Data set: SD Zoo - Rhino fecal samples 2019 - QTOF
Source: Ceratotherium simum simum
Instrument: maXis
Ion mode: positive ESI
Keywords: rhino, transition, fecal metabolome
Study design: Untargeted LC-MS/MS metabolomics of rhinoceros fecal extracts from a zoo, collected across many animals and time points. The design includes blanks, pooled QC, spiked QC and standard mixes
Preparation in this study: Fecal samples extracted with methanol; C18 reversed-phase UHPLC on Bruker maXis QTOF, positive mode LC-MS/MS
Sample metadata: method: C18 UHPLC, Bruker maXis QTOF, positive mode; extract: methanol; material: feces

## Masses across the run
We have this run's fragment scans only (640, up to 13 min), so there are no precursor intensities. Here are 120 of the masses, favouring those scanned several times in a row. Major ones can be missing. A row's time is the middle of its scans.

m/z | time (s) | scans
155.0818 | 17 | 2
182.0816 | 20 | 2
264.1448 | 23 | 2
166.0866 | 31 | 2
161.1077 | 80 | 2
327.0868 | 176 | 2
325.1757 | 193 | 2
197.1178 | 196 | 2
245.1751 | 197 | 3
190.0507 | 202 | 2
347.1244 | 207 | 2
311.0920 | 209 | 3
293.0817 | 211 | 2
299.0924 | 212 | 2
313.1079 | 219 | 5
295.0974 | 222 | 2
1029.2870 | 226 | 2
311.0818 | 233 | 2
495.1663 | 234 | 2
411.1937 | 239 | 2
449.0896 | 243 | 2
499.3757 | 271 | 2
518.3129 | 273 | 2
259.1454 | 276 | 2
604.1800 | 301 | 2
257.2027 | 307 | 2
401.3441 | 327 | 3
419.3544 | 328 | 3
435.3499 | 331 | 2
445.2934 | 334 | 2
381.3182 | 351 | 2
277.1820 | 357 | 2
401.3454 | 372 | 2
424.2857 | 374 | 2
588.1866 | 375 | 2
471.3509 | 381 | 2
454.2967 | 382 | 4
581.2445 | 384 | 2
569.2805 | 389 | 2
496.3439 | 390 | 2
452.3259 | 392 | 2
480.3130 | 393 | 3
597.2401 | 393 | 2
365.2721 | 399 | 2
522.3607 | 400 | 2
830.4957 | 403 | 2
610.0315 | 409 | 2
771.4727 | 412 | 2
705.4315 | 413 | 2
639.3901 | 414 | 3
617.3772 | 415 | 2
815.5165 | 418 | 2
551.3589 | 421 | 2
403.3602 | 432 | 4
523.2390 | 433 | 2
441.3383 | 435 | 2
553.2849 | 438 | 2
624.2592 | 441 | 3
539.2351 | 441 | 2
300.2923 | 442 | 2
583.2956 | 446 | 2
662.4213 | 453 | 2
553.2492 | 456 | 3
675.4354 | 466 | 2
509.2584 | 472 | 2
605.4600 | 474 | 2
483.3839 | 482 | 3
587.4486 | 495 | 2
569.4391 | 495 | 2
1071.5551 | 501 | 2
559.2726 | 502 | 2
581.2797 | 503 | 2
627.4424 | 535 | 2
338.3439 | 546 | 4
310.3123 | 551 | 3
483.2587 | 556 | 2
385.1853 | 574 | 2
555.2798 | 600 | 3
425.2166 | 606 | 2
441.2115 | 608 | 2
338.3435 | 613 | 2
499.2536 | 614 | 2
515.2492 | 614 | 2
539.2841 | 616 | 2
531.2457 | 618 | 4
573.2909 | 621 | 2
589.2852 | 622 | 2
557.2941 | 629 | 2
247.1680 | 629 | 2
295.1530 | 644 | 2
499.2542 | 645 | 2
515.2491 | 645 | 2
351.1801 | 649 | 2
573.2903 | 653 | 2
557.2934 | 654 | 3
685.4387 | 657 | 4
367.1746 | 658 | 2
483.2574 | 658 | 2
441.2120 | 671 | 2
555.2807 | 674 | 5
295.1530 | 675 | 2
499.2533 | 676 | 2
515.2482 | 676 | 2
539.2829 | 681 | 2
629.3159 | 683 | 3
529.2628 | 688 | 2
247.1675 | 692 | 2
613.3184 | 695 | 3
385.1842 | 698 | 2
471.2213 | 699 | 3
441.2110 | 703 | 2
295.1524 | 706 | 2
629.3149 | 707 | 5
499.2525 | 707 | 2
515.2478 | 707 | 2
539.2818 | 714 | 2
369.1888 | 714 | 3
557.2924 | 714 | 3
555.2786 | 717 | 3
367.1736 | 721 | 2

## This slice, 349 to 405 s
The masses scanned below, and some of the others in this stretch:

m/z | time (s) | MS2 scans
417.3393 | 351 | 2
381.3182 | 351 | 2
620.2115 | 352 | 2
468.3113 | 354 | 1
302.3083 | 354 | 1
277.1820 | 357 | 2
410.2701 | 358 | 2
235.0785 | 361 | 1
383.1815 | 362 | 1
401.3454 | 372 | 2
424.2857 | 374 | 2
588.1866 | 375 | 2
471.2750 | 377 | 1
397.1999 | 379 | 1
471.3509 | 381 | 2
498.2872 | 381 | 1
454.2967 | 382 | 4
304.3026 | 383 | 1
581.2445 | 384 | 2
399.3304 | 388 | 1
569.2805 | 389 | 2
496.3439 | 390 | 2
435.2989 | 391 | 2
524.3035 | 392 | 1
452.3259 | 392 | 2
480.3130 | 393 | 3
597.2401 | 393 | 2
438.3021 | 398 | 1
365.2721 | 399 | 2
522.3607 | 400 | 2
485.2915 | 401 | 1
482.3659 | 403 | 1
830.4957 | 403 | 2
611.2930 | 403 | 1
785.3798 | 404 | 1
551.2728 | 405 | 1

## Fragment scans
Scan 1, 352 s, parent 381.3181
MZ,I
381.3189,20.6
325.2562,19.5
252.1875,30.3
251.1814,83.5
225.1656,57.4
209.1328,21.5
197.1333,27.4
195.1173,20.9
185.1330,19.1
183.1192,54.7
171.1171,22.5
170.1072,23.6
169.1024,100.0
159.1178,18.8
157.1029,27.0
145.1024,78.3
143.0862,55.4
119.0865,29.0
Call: Composition C27H41O+; not identified further.
Fragment ions:
- 381.3189 = C27H41O+ precursor
- 325.2562 = C23H33O+ loss of C4H8
- 251.1814 = C19H23+
- 225.1656 = C17H21+
- 209.1328 = C16H17+
- 197.1333 = C15H17+
- 195.1173 = C15H15+
- 185.1330 = C14H17+
- 183.1192 = C14H15+
- 171.1171 = C13H15+
- 169.1024 = C13H13+
- 159.1178 = C12H15+
- 157.1029 = C12H13+
- 145.1024 = C11H13+
- 143.0862 = C11H11+
- 119.0865 = C9H11+

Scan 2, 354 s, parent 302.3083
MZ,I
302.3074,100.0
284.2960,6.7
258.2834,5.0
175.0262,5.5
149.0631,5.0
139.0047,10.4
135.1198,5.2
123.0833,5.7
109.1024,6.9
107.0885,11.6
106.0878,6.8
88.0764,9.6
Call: Tentative composition C18H40NO2+.

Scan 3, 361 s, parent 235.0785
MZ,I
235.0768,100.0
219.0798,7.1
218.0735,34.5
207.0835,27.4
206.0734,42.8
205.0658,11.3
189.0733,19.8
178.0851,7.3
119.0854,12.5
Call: Likely formula C16H10O2 ([M+H]+, ion C16H11O2+). This scan alone may not settle the call.
Possible structures for C16H10O2 [M+H]+ (probability):
- benzo[a]oxanthrene, c1ccc2c(c1)Oc1ccc3ccccc3c1O2, p=32%
- benzo[b]oxanthrene, c1ccc2c(c1)Oc1cc3ccccc3cc1O2, p=11%
- c1ccc2c(c1)Oc1cccc3cccc(c13)O2, p=5%
- not listed, p=52%
Fragment ions:
- 235.0768 = C16H11O2+ precursor
- 207.0835 = C15H11O+ loss of CO
- 205.0658 = C15H9O+ loss of CH2O

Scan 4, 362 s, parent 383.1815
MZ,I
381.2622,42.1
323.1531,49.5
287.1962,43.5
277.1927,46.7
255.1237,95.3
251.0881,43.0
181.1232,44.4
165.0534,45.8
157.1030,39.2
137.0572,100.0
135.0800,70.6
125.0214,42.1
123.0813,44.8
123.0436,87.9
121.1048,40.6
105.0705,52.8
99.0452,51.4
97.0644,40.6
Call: Tentative composition C21H28NaO5+. This scan alone may not settle the call.
Fragment ions:
- 251.0881 = C11H16NaO5+
- 181.1232 = C11H17O2+
- 165.0534 = C7H10NaO3+
- 157.1030 = C12H13+
- 125.0214 = C4H6NaO3+
- 123.0813 = C8H11O+
- 105.0705 = C8H9+
- 99.0452 = C5H7O2+

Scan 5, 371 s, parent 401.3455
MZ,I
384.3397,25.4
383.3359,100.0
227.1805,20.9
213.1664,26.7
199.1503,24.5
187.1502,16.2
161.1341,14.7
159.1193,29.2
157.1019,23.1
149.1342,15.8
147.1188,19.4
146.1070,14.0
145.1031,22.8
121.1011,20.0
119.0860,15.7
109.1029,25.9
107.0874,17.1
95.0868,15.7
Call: Likely 5beta-cholestane-3alpha,7alpha,12alpha,26-tetrol, CC(CO)CCCC(C)C1CCC2C3C(O)CC4CC(O)CCC4(C)C3CC(O)C12C or a close isomer (C27H48O4, [M+H-2H2O]+).
Possible structures for C27H48O4 [M+H-2H2O]+ (probability):
- 5beta-cholestane-3alpha,7alpha,12alpha,26-tetrol, CC(CO)CCCC(C)C1CCC2C3C(O)CC4CC(O)CCC4(C)C3CC(O)C12C, p=10%
- not listed, p=90%
Fragment ions:
- 383.3359 = C27H43O+ loss of H2O
- 227.1805 = C17H23+
- 213.1664 = C16H21+
- 199.1503 = C15H19+
- 187.1502 = C14H19+
- 161.1341 = C12H17+
- 159.1193 = C12H15+
- 157.1019 = C12H13+
- 149.1342 = C11H17+
- 147.1188 = C11H15+
- 145.1031 = C11H13+
- 121.1011 = C9H13+
- 119.0860 = C9H11+
- 109.1029 = C8H13+
- 107.0874 = C8H11+
- 95.0868 = C7H11+

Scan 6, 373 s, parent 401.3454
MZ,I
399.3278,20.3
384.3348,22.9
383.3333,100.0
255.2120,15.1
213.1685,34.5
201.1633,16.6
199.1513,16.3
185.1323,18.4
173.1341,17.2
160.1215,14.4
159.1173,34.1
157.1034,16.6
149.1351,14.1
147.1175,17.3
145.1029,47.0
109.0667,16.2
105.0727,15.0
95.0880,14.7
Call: Likely 5beta-cholestane-3alpha,7alpha,12alpha,26-tetrol, CC(CO)CCCC(C)C1CCC2C3C(O)CC4CC(O)CCC4(C)C3CC(O)C12C or a close isomer (C27H48O4, [M+H-2H2O]+). Likely class: Steroids and steroid derivatives.
Possible structures for C27H48O4 [M+H-2H2O]+ (probability):
- 5beta-cholestane-3alpha,7alpha,12alpha,26-tetrol, CC(CO)CCCC(C)C1CCC2C3C(O)CC4CC(O)CCC4(C)C3CC(O)C12C, p=11%
- not listed, p=89%
Fragment ions:
- 383.3333 = C27H43O+ loss of H2O
- 255.2120 = C19H27+
- 201.1633 = C15H21+
- 199.1513 = C15H19+
- 185.1323 = C14H17+
- 173.1341 = C13H17+
- 159.1173 = C12H15+
- 157.1034 = C12H13+
- 149.1351 = C11H17+
- 147.1175 = C11H15+
- 145.1029 = C11H13+
- 109.0667 = C7H9O+

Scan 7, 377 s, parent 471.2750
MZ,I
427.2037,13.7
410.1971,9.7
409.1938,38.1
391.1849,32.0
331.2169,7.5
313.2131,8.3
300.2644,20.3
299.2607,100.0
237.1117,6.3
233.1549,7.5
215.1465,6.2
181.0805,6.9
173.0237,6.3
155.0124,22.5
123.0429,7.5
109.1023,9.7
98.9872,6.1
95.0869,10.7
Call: Probably LPG 15:0, C21H43O9P, as [M+H]+. This scan alone may not settle the call.
Fragment ions:
- 331.2169 = C17H31O6+
- 313.2131 = C14H34O5P+
- 299.2607 = C18H35O3+
- 233.1549 = C15H21O2+
- 215.1465 = C15H19O+
- 109.1023 = C8H13+
- 95.0869 = C7H11+

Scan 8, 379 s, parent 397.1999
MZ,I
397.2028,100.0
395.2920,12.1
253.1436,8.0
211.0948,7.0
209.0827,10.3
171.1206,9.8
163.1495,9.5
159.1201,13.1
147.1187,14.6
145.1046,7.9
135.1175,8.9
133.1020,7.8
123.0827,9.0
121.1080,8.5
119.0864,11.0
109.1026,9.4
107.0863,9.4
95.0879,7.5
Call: Tentative composition C22H30NaO5+. This scan alone may not settle the call.
Fragment ions:
- 397.2028 = C22H30NaO5+ precursor
- 211.0948 = C9H16NaO4+
- 163.1495 = C12H19+
- 147.1187 = C11H15+
- 135.1175 = C10H15+
- 133.1020 = C10H13+
- 123.0827 = C8H11O+
- 119.0864 = C9H11+
- 109.1026 = C8H13+
- 107.0863 = C8H11+
- 95.0879 = C7H11+

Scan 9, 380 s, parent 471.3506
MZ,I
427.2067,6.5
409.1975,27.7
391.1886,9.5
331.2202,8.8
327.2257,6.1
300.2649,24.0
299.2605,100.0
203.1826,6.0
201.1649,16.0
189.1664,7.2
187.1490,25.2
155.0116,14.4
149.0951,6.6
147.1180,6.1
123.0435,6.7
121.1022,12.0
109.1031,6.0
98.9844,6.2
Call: Tentative composition C30H47O4+.
Fragment ions:
- 299.2605 = C18H35O3+
- 203.1826 = C15H23+
- 201.1649 = C15H21+
- 189.1664 = C14H21+
- 187.1490 = C14H19+
- 147.1180 = C11H15+
- 121.1022 = C9H13+
- 109.1031 = C8H13+

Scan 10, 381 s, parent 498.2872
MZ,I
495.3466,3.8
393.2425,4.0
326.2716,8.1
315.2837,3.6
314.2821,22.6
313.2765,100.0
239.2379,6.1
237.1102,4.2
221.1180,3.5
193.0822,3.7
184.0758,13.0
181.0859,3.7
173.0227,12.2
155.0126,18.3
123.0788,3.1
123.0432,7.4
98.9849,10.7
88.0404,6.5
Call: A weak lead: LPS 16:0, C22H44NO9P, [M+H]+.
Fragment ions:
- 393.2425 = C19H38O6P+
- 326.2716 = C19H36NO3+
- 313.2765 = C19H37O3+
- 239.2379 = C16H31O+
- 98.9849 = H4O4P+
- 88.0404 = C3H6NO2+

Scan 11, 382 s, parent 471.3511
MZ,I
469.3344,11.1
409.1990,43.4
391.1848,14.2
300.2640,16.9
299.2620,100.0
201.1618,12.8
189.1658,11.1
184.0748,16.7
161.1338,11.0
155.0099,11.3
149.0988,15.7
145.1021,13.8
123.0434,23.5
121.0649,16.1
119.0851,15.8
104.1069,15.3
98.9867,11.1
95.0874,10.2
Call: Tentative composition C30H47O4+. Likely class: Prenol lipids.
Fragment ions:
- 299.2620 = C18H35O3+
- 189.1658 = C14H21+
- 161.1338 = C12H17+
- 149.0988 = C10H13O+
- 145.1021 = C11H13+
- 121.0649 = C8H9O+
- 119.0851 = C9H11+
- 95.0874 = C7H11+

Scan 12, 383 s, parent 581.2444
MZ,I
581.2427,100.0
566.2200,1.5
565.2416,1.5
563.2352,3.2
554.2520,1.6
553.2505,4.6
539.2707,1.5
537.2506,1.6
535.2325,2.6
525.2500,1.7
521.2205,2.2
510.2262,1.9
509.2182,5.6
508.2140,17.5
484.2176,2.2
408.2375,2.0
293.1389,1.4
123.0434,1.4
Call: Tentative composition C33H33N4O6+. This scan alone may not settle the call.
Possible structures for C33H32N4O6 [M+H]+ (probability):
- CCC1=C(C)c2cc3nc(cc4[nH]c(c5c6[nH]c(cc1n2)c(C)c6OC(=O)C5=O)C(CCC(=O)O)C4C)C(C)=C3C1CO1 (in silico), p=7%
- CCC1=C(C)c2cc3nc(cc4[nH]c(c5c6[nH]c(cc1n2)c(C)c6C(=O)OC5=O)C(CCC(=O)O)C4C)C(C)=C3C(C)=O, p=4%
- C=CC1=C(C)c2nc1cc1nc(cc3[nH]c(cc4[nH]c(c(C)c4CCC(=O)O)c2C(=O)O)c(C(=O)O)c3C)C(CC)=C1C, p=3%
- not listed, p=86%
Fragment ions:
- 581.2427 = C33H33N4O6+ precursor
- 563.2352 = C33H31N4O5+ loss of H2O
- 553.2505 = C32H33N4O5+ loss of CO
- 537.2506 = C32H33N4O4+ loss of CO2
- 535.2325 = C32H31N4O4+ loss of CH2O2
- 525.2500 = C31H33N4O4+ loss of C2O2
- 521.2205 = C31H29N4O4+ loss of C2H4O2
- 510.2262 = C32H32NO5+ loss of CHN3O
- 508.2140 = C32H30NO5+ loss of CH3N3O
- 484.2176 = C30H30NO5+ loss of C3H3N3O
- 408.2375 = C29H30NO+

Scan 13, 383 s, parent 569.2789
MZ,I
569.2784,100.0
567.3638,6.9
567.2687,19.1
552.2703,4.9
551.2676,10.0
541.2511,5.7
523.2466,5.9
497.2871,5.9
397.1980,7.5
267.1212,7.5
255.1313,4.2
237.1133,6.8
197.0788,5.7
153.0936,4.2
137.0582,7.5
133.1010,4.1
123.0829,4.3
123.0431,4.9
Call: Tentative composition C33H37N4O5+. This scan alone may not settle the call.
Possible structures for C33H36N4O5 [M+H]+ (probability):
- C=CC1C2=Cc3[nH]c(c(CCC(=O)O)c3C)C=c3[nH]c(c(C)c3CCC(=O)O)=Cc3[nH]c(c(=CO)c3C)=CC(=C1C)N2, p=18%
- C=Cc1c2[nH]c(c1C)C=C1NC(Cc3[nH]c(c(CCC(=O)O)c3C)C=c3[nH]c(c(C)c3CCC(=O)O)=C2)C(C)=C1C=O, p=7%
- CCC1(C)C(=O)c2cc3[nH]c(cc4nc(c5c6[nH]c(cc1n2)c(C)c6C(=O)C5)C(CCC(=O)OC)C4C)c(C)c3CO, p=4%
- C=Cc1c2[nH]c(c1C)C=c1[nH]c(c(CCC(=O)O)c1C)=Cc1[nH]c(c(C)c1CCC(=O)O)C=c1[nH]c(c(C)c1CO)=C2, p=3%
- C=CC1=C(C)C2NC1=Cc1[nH]c(c(CCC(=O)O)c1C)C=c1[nH]c(c(C)c1CCC(=O)O)=Cc1[nH]c(c(C=C)c1C)O2, p=3%
- not listed, p=65%
Fragment ions:
- 569.2784 = C33H37N4O5+ precursor
- 551.2676 = C33H35N4O4+ loss of H2O
- 541.2511 = C31H33N4O5+ loss of C2H4
- 497.2871 = C32H37N2O3+ loss of CN2O2
- 267.1212 = C21H15+
- 153.0936 = C9H13O2+
- 133.1010 = C10H13+
- 123.0829 = C8H11O+

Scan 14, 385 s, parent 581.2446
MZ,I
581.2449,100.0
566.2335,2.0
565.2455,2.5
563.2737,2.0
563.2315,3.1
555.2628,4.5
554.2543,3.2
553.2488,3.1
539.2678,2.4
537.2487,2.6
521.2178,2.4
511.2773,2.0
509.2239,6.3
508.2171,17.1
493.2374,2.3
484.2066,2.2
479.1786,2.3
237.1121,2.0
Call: Tentative composition C30H38NaO10+. This scan alone may not settle the call.
Possible structures for C30H38O10 [M+Na]+ (probability):
- CCC(=O)OC1C2C(=O)C(C)(C(C(O)C(=O)OC)C1(C)C)C1CCC3(C)C(c4ccoc4)OC(=O)CC3C13OC23, p=18%
- not listed, p=82%
Fragment ions:
- 581.2449 = C30H38NaO10+ precursor
- 563.2315 = C30H36NaO9+ loss of H2O
- 553.2488 = C29H38NaO9+ loss of CO
- 537.2487 = C29H38NaO8+ loss of CO2
- 521.2178 = C28H34NaO8+ loss of C2H4O2
- 509.2239 = C29H33O8+
- 479.1786 = C27H27O8+

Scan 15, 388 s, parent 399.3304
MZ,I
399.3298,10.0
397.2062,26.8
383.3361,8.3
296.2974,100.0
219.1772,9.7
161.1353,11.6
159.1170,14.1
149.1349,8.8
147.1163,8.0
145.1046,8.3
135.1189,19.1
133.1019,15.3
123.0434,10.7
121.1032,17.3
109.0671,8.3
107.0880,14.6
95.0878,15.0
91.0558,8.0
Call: Tentative composition C27H43O2+. This spectrum alone may not be enough to confirm it.

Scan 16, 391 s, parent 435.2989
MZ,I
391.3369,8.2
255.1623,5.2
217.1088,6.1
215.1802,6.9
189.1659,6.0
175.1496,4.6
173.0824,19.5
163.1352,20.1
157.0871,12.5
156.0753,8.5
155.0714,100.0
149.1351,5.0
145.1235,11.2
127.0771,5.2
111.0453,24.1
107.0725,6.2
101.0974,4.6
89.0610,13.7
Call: Level 3: C22H42O8 | [M+H]+ | Bis[2-(2-butoxyethoxy)ethyl] hexandioate or isomer | CCCCOCCOCCOC(=O)CCCCC(=O)OCCOCCOCCCC.
Fragment ions:
- 217.1088 = C10H17O5+
- 173.0824 = C8H13O4+
- 163.1352 = C8H19O3+
- 157.0871 = C8H13O3+
- 155.0714 = C8H11O3+
- 145.1235 = C8H17O2+
- 127.0771 = C7H11O2+
- 111.0453 = C6H7O2+
- 107.0725 = C4H11O3+
- 101.0974 = C6H13O+
- 89.0610 = C4H9O2+

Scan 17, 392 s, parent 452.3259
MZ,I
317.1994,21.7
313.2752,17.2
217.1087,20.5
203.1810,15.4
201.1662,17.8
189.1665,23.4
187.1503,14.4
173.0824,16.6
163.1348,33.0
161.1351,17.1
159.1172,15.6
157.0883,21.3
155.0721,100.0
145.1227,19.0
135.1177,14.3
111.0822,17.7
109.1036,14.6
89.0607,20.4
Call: Appears at about the same time as scan 16, and together they fit one molecule, C22H42O8, as [M+H]+ there and [M+NH4]+ here. Likely Bis[2-(2-butoxyethoxy)ethyl] hexandioate, CCCCOCCOCCOC(=O)CCCCC(=O)OCCOCCOCCCC or a close isomer (C22H42O8, [M+NH4]+). This scan alone may not settle the call.
Possible structures for C22H42O8 [M+NH4]+ (probability):
- Bis[2-(2-butoxyethoxy)ethyl] hexandioate, CCCCOCCOCCOC(=O)CCCCC(=O)OCCOCCOCCCC, p=49%
- bis[2-[2-(2-methylpropoxy)ethoxy]ethyl] hexanedioate, CC(C)COCCOCCOC(=O)CCCCC(=O)OCCOCCOCC(C)C, p=4%
- not listed, p=47%
Fragment ions:
- 313.2752 = C19H37O3+
- 217.1087 = C10H17O5+
- 203.1810 = C15H23+
- 201.1662 = C15H21+
- 189.1665 = C14H21+
- 187.1503 = C14H19+
- 173.0824 = C8H13O4+
- 163.1348 = C8H19O3+
- 161.1351 = C12H17+
- 159.1172 = C12H15+
- 157.0883 = C8H13O3+
- 155.0721 = C8H11O3+
- 145.1227 = C8H17O2+
- 135.1177 = C10H15+
- 111.0822 = C7H11O+
- 109.1036 = C8H13+
- 89.0607 = C4H9O2+

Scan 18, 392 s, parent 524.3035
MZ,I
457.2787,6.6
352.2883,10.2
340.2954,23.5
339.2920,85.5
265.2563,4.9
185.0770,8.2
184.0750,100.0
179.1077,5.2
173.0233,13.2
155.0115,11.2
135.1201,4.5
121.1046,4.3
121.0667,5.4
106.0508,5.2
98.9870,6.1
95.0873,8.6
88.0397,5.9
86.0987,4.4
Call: A weak lead: LPS 18:1, C24H46NO9P, [M+H]+.
Fragment ions:
- 352.2883 = C21H38NO3+
- 339.2920 = C21H39O3+
- 265.2563 = C18H33O+
- 179.1077 = C11H15O2+
- 155.0115 = C3H8O5P+
- 121.0667 = C8H9O+
- 106.0508 = C3H8NO3+
- 95.0873 = C7H11+
- 88.0397 = C3H6NO2+
- 86.0987 = C5H12N+

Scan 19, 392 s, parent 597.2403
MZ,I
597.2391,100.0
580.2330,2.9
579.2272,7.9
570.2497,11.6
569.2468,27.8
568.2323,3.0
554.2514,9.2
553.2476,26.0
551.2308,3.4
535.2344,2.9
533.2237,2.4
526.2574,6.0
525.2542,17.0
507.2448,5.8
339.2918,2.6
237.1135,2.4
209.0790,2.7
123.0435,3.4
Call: Mass differences fit H2O to 579.2272, CO to 569.2468, CO2 to 553.2476. Candidate ion formulas, none certain: C27H42NaO11S+ 0.20; C30H37N4O7S+ 0.12. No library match.

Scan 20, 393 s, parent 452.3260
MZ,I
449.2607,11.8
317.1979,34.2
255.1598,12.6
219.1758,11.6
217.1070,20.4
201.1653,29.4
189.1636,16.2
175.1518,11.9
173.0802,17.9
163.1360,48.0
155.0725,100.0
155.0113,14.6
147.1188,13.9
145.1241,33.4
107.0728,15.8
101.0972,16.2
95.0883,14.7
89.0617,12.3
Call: Elutes with scan 16, and together they fit one molecule, C22H42O8, as [M+H]+ there and [M+NH4]+ here. The ion is then C22H46NO8+.
Fragment ions:
- 219.1758 = C15H23O+
- 217.1070 = C10H17O5+
- 201.1653 = C15H21+
- 189.1636 = C14H21+
- 173.0802 = C8H13O4+
- 155.0725 = C8H11O3+
- 147.1188 = C11H15+
- 145.1241 = C8H17O2+
- 107.0728 = C4H11O3+
- 101.0972 = C6H13O+
- 89.0617 = C4H9O2+

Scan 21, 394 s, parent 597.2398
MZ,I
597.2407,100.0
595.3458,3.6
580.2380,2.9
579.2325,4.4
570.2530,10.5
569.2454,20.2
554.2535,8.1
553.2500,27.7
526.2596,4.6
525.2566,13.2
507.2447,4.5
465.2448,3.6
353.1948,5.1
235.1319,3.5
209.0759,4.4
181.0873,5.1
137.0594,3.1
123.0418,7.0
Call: Mass differences fit H2O to 579.2325, CO to 569.2454, CO2 to 553.2500. Candidate ion formulas, none certain: C30H37N4O7S+ 0.14; C32H38ClN2O7+ 0.10. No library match.

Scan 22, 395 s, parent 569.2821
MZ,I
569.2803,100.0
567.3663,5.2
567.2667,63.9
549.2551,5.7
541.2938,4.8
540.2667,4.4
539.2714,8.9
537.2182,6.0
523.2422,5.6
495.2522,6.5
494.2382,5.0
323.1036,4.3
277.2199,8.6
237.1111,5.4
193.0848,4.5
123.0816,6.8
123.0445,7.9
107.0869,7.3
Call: Tentative composition C33H37N4O5+. This scan alone may not settle the call.

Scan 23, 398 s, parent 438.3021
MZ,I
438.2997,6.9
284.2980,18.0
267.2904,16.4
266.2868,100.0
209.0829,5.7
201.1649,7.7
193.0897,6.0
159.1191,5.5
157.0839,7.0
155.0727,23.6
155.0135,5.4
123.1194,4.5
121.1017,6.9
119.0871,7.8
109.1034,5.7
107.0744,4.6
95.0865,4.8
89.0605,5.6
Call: Tentative composition C21H45NO6P+.
Fragment ions:
- 438.2997 = C21H45NO6P+ precursor
- 284.2980 = C18H38NO+
- 266.2868 = C18H36N+
- 201.1649 = C15H21+
- 159.1191 = C12H15+
- 155.0727 = C8H11O3+
- 123.1194 = C9H15+
- 121.1017 = C9H13+
- 119.0871 = C9H11+
- 109.1034 = C8H13+
- 95.0865 = C7H11+

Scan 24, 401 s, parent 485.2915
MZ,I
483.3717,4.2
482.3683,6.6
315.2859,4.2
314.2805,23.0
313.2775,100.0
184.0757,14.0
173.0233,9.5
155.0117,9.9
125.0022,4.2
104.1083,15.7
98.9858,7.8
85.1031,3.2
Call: Probably LPG 16:0, C22H45O9P, as [M+H]+.
Fragment ions:
- 313.2775 = C19H37O3+
- 155.0117 = C3H8O5P+
- 125.0022 = C2H6O4P+
- 98.9858 = H4O4P+

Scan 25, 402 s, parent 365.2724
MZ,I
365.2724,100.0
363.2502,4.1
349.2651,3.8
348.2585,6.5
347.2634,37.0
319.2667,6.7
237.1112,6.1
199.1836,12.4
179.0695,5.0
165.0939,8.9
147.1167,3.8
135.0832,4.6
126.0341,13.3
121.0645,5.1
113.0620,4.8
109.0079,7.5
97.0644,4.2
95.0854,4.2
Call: Tentative composition C22H37O4+.
Fragment ions:
- 365.2724 = C22H37O4+ precursor
- 347.2634 = C22H35O3+ loss of H2O
- 319.2667 = C21H35O2+ loss of CH2O2
- 165.0939 = C10H13O2+
- 147.1167 = C11H15+
- 121.0645 = C8H9O+
- 113.0620 = C6H9O2+
- 97.0644 = C6H9O+
- 95.0854 = C7H11+

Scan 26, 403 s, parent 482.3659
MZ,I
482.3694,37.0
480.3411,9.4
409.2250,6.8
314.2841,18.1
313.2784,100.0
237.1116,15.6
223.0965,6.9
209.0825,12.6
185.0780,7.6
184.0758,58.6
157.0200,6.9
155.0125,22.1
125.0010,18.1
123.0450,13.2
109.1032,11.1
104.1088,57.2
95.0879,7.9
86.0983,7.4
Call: Likely formula C24H52NO6P ([M+H]+, ion C24H53NO6P+).
Fragment ions:
- 482.3694 = C24H53NO6P+ precursor
- 125.0010 = C2H6O4P+
- 109.1032 = C8H13+
- 104.1088 = C5H14NO+
- 95.0879 = C7H11+
- 86.0983 = C5H12N+

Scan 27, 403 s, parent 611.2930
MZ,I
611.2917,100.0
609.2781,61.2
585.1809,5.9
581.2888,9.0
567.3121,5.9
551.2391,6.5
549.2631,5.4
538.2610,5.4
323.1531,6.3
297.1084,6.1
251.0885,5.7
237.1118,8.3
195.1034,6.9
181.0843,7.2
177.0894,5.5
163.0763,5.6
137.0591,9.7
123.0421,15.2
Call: Tentative composition C35H39N4O6+. This scan alone may not settle the call.

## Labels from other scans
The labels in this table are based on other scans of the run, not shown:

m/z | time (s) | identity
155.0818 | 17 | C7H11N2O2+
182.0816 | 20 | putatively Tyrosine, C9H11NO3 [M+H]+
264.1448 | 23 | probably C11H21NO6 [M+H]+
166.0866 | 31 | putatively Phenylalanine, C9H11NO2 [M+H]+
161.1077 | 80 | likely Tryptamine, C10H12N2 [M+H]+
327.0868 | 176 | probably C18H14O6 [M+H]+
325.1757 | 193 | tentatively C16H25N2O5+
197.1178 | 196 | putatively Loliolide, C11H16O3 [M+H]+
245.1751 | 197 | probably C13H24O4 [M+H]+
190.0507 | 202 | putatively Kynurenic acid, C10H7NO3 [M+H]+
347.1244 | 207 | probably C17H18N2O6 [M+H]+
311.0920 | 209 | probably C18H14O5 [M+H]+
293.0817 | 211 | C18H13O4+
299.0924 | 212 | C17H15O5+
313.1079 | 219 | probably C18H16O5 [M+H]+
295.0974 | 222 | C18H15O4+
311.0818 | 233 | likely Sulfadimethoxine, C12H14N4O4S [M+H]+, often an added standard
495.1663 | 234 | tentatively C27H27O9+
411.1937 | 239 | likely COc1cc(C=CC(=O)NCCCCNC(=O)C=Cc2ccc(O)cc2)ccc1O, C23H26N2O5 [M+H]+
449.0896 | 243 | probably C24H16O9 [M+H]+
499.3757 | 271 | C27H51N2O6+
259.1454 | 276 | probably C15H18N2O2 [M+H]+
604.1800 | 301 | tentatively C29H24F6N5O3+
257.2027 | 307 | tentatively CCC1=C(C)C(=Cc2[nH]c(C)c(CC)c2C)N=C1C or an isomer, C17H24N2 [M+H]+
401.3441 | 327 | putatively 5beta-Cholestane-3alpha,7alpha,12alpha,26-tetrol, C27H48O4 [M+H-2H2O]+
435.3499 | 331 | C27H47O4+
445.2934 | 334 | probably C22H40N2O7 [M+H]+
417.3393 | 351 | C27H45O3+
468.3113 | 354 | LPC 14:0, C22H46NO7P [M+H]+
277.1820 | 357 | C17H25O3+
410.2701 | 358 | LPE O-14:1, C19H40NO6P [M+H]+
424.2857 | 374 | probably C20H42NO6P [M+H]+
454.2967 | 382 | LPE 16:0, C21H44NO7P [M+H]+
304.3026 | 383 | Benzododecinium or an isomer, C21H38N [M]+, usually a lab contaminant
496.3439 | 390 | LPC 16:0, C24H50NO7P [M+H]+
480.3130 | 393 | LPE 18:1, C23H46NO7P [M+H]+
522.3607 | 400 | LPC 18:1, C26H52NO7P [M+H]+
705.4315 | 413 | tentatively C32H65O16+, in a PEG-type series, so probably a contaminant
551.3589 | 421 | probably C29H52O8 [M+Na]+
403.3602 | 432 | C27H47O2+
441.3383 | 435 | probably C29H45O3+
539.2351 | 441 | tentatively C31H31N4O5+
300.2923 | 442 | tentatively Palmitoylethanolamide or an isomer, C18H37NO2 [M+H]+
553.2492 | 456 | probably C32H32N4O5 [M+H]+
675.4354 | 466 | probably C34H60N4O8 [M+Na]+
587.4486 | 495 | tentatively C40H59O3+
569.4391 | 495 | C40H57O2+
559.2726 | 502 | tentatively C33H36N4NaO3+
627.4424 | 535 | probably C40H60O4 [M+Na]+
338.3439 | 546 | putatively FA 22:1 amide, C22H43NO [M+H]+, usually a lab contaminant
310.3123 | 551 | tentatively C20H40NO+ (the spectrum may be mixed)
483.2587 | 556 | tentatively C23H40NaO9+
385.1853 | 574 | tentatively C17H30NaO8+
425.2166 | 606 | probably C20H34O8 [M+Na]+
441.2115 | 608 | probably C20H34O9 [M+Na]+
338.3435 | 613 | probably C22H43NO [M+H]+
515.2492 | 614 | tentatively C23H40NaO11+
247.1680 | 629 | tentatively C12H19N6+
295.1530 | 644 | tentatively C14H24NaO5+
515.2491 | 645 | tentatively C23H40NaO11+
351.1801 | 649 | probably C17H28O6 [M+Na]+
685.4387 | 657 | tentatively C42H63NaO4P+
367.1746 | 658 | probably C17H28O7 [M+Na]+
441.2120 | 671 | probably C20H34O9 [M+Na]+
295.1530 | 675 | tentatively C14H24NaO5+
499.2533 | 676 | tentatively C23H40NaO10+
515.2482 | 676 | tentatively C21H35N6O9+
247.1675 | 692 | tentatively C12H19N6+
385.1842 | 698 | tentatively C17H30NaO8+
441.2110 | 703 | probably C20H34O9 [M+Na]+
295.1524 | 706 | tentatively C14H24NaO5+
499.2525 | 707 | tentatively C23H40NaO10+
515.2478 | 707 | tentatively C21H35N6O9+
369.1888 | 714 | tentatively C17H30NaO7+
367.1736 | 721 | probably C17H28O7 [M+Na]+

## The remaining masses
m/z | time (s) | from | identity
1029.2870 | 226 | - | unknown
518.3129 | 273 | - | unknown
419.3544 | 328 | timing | probably [M+H-H2O]+ of the molecule that gives 401.3441 (C27H48O4)
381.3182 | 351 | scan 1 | C27H41O+
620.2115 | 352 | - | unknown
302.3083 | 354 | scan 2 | tentatively C18H40NO2+
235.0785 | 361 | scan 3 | probably C16H10O2 [M+H]+
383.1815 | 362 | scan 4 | tentatively C21H28NaO5+
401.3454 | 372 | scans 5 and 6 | likely 5beta-cholestane-3alpha,7alpha,12alpha,26-tetrol or an isomer, C27H48O4 [M+H-2H2O]+
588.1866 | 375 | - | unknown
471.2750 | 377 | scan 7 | likely LPG 15:0, C21H43O9P [M+H]+
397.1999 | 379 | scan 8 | tentatively C22H30NaO5+
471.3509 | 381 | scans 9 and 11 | tentatively C30H47O4+
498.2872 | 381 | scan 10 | tentatively LPS 16:0, C22H44NO9P [M+H]+
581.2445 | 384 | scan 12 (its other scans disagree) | tentatively C33H33N4O6+
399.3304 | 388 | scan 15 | tentatively C27H43O2+
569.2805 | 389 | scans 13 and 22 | tentatively C33H37N4O5+
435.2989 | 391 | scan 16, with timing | probably [M+H]+ of the molecule that gives 452.3259 (likely Bis[2-(2-butoxyethoxy)ethyl] hexandioate or an isomer), usually a lab contaminant
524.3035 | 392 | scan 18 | tentatively LPS 18:1, C24H46NO9P [M+H]+
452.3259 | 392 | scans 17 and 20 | likely Bis[2-(2-butoxyethoxy)ethyl] hexandioate or an isomer, C22H42O8 [M+NH4]+, usually a lab contaminant
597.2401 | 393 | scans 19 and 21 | unknown
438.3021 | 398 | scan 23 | tentatively C21H45NO6P+
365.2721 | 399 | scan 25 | tentatively C22H37O4+
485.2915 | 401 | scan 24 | likely LPG 16:0, C22H45O9P [M+H]+
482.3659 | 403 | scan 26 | probably C24H52NO6P [M+H]+
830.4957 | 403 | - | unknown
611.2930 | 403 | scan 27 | tentatively C35H39N4O6+
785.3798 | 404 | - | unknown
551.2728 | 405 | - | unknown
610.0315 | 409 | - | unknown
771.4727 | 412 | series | likely a PEG-type polymer or detergent, one of a series with steps of C2H4O
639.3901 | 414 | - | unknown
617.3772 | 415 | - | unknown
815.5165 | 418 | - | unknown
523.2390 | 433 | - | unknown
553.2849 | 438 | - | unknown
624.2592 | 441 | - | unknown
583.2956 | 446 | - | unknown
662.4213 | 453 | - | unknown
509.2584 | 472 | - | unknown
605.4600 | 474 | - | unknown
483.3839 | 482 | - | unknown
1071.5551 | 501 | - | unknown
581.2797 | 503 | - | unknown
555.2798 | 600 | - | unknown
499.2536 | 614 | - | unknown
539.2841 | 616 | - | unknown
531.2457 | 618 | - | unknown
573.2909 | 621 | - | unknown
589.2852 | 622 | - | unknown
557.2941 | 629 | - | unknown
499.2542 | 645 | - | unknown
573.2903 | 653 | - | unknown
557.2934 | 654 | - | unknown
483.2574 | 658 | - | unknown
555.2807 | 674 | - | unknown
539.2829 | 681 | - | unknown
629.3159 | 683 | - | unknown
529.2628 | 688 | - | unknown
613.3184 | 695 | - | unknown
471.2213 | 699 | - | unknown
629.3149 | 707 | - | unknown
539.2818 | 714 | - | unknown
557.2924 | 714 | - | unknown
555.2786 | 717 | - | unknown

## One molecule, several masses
- At 327 s, 2 masses probably come from one molecule, putatively 5beta-Cholestane-3alpha,7alpha,12alpha,26-tetrol (C27H48O4): 401.3441 [M+H-2H2O]+ and 419.3544 [M+H-H2O]+.
- At 392 s, 2 masses probably come from one molecule, likely Bis[2-(2-butoxyethoxy)ethyl] hexandioate or an isomer (C22H42O8), usually a lab contaminant: 452.3259 [M+NH4]+ and 435.2989 [M+H]+.